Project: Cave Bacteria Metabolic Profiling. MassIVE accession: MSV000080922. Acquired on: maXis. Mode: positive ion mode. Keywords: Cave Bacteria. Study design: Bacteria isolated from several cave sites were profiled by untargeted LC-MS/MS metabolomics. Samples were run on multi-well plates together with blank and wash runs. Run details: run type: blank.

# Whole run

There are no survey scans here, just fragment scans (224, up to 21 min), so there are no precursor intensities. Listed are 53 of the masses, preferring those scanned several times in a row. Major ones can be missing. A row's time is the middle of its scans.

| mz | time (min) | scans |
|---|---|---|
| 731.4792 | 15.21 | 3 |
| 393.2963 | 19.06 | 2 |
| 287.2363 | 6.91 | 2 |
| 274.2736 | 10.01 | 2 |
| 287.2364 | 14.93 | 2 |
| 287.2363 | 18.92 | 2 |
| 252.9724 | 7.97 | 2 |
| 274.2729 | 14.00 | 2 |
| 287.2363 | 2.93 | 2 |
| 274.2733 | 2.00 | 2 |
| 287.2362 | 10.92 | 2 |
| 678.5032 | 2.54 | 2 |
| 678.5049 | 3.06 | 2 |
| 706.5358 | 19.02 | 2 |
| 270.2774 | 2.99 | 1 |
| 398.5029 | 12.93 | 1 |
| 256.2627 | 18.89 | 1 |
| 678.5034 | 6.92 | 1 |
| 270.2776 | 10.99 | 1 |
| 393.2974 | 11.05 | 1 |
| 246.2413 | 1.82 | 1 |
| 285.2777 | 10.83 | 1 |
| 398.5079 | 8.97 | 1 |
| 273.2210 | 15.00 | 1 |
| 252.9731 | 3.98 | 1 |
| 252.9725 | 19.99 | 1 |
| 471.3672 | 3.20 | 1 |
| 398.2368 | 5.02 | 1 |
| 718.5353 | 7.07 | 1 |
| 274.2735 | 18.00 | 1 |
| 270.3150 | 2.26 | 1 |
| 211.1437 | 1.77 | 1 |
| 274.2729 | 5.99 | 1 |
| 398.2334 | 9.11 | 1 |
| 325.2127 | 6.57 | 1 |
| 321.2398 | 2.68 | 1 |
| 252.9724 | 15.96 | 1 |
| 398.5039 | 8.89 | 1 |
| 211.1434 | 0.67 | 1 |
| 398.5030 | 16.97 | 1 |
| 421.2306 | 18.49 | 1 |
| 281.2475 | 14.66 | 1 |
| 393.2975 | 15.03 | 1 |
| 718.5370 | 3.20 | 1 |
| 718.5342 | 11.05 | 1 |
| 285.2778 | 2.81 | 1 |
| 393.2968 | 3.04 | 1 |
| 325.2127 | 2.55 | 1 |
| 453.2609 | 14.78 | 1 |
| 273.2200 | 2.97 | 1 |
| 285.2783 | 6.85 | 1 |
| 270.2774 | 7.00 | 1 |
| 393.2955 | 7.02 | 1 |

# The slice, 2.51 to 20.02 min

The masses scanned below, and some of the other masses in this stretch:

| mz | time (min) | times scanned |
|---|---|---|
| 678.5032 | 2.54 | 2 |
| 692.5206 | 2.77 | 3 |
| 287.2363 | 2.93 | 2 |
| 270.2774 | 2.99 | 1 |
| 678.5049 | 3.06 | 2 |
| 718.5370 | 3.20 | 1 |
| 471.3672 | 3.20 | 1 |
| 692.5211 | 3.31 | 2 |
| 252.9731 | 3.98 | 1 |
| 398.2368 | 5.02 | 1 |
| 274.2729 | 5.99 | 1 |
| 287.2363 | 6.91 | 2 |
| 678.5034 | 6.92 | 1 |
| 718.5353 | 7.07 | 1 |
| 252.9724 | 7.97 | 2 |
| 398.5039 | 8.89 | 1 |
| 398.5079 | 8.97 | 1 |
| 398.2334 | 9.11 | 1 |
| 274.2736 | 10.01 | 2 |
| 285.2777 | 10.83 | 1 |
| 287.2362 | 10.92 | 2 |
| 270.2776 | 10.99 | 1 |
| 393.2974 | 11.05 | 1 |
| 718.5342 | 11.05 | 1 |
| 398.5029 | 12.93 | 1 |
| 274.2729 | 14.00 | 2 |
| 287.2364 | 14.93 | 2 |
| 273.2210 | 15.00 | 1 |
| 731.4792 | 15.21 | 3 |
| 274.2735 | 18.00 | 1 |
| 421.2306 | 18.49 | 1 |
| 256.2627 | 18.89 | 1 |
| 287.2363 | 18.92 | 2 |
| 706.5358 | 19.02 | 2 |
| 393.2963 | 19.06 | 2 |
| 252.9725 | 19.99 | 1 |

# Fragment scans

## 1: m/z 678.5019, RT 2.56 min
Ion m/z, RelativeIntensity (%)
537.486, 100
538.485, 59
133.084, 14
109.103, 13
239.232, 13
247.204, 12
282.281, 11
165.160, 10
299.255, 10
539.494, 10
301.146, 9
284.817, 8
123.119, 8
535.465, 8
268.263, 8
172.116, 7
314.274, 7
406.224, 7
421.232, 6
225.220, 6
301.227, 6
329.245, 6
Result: Neutral losses: C2H8NO4P to 537.486. C36H73NO8P+; most likely C36H72NO8P as [M+H]+. No structure assigned. Confidence 0.77. Likely class: Glycerophospholipids.

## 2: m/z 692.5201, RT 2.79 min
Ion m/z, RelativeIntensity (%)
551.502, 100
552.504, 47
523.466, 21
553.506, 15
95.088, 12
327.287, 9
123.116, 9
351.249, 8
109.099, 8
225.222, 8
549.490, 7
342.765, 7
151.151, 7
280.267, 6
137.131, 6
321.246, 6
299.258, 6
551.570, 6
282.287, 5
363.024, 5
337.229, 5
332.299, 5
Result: Lipid: PE 32:0 (C37H74NO8P, [M+H]+). Only the total of carbons and double bonds is known.

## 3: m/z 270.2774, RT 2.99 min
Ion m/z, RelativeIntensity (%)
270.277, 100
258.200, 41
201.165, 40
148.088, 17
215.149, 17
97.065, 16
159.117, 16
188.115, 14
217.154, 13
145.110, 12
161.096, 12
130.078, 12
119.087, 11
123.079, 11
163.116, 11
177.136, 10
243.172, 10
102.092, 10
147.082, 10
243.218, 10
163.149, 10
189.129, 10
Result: No annotation.

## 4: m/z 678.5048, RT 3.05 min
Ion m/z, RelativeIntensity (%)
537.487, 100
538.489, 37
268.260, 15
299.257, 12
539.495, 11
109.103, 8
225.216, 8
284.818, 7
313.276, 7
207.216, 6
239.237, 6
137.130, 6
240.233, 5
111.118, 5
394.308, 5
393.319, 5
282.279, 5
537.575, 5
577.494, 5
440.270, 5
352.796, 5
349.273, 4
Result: PE 31:0, C36H72NO8P, [M+H]+; phosphatidylethanolamine by its class-specific fragments.

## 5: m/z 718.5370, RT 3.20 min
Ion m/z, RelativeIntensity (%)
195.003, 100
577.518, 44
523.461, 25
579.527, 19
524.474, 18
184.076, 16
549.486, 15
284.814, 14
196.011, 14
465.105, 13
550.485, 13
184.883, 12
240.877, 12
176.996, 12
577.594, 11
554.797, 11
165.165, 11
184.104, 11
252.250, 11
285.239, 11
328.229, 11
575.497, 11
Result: Neutral losses: C2H8NO4P to 577.518. Ion formula probably C39H77NO8P+. Confidence 0.74. Likely class: Glycerophospholipids.

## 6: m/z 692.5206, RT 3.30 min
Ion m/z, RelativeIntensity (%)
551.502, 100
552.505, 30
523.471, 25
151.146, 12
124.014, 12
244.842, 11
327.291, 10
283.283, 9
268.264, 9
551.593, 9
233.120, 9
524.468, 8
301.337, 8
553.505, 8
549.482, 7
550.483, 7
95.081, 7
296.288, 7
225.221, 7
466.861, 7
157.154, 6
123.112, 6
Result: [M+H]+ of PE 32:0, C37H74NO8P (rule-based lipid annotation).

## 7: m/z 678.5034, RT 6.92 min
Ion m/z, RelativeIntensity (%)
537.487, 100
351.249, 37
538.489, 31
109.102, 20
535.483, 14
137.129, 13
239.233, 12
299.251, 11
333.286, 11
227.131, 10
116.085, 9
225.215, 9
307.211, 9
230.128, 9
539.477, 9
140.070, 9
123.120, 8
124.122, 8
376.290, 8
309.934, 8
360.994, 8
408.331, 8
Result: phosphatidylethanolamine; PE 31:0; C36H72NO8P; [M+H]+.

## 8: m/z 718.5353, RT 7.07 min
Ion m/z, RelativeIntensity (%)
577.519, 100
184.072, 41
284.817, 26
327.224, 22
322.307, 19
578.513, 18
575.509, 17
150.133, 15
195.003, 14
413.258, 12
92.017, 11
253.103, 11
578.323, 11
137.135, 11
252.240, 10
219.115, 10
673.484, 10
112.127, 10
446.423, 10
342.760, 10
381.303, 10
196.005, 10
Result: Neutral losses: C2H7N to 673.484, C2H8NO4P to 577.519. Ion formula probably C39H77NO8P+. Confidence 0.74. Likely class: Glycerophospholipids.

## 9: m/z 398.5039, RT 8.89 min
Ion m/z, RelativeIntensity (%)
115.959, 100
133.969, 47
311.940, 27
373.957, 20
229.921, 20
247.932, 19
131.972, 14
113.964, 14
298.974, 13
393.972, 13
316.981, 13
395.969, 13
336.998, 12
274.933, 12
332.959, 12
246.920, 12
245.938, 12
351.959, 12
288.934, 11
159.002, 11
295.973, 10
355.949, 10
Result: Reads as inorganic or metal-containing ion. This scan alone may not settle the call. Confidence 0.77.

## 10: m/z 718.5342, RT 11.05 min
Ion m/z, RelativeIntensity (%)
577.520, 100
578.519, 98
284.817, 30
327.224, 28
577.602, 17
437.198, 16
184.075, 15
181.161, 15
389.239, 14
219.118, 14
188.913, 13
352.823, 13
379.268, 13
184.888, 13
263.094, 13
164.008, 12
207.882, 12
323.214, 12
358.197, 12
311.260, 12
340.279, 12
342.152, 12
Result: Neutral losses: C2H8NO4P to 577.520. Ion formula probably C39H77NO8P+. Confidence 0.86. Likely class: Glycerophospholipids.

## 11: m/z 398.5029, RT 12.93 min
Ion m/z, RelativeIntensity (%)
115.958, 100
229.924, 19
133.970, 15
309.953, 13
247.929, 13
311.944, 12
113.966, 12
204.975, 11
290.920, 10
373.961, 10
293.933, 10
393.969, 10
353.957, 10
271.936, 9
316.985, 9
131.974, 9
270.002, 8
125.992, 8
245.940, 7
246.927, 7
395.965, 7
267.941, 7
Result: Reads as inorganic or metal-containing ion. Confidence 0.80.

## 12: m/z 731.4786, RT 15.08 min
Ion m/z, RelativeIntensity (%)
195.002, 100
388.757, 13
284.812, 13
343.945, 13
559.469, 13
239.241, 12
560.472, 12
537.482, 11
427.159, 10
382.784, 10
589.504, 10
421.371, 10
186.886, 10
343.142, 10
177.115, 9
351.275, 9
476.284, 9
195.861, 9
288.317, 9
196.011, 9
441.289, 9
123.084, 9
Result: Ion formula probably C37H73NaO10P+.

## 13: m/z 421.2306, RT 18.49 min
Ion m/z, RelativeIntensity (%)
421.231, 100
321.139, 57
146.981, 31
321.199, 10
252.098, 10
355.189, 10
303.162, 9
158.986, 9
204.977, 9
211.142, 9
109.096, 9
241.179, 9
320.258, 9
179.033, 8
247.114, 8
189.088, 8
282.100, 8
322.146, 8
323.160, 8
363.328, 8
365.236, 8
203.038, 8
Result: Ion formula probably C18H39NaO7P+.

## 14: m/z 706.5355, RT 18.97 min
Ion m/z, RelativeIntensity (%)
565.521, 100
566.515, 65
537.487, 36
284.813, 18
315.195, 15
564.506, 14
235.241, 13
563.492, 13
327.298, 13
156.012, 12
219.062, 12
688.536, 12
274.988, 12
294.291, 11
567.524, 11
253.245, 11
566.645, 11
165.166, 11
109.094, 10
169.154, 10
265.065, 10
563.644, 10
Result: [M+H]+ of PE 33:0, C38H76NO8P (rule-based lipid annotation).

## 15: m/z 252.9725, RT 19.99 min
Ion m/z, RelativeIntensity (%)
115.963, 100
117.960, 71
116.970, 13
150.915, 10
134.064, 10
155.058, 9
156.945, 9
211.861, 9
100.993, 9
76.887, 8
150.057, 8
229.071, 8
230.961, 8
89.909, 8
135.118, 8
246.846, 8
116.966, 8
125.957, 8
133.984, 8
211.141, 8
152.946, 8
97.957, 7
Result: Unknown.

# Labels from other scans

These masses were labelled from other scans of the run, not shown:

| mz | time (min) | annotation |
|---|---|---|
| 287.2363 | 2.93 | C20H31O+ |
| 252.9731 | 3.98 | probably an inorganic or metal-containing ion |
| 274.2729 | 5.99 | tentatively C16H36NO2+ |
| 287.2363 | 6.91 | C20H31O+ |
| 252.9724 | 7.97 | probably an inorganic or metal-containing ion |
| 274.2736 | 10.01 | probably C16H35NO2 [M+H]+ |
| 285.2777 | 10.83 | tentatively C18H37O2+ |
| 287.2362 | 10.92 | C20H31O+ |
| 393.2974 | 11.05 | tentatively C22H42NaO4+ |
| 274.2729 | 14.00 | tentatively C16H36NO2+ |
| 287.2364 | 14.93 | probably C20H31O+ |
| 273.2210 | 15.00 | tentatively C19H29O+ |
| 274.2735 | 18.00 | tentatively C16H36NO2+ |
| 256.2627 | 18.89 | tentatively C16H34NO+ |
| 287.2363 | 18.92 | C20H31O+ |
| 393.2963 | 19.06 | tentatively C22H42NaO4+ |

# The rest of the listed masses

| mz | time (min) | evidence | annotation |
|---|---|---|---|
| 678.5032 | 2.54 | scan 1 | probably C36H72NO8P [M+H]+ |
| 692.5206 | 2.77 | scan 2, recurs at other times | PE 32:0, C37H74NO8P [M+H]+ (perhaps background, or a peak's tail) |
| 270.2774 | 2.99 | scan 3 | not assigned |
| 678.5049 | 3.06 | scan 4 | PE 31:0, C36H72NO8P [M+H]+ |
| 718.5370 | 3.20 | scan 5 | tentatively C39H77NO8P+ |
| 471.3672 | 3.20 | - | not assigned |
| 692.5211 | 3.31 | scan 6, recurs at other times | PE 32:0, C37H74NO8P [M+H]+ (perhaps background, or a peak's tail) |
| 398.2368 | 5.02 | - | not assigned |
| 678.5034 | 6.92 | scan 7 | PE 31:0, C36H72NO8P [M+H]+ |
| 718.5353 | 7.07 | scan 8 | tentatively C39H77NO8P+ |
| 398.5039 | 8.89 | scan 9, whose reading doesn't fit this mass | not assigned |
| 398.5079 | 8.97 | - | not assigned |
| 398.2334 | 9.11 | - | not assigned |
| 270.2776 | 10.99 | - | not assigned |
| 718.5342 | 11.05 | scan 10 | tentatively C39H77NO8P+ |
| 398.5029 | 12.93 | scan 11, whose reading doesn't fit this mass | not assigned |
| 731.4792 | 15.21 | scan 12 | tentatively C37H73NaO10P+ |
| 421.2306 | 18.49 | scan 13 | tentatively C18H39NaO7P+ |
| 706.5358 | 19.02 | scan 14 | PE 33:0, C38H76NO8P [M+H]+ |
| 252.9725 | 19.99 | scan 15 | not assigned |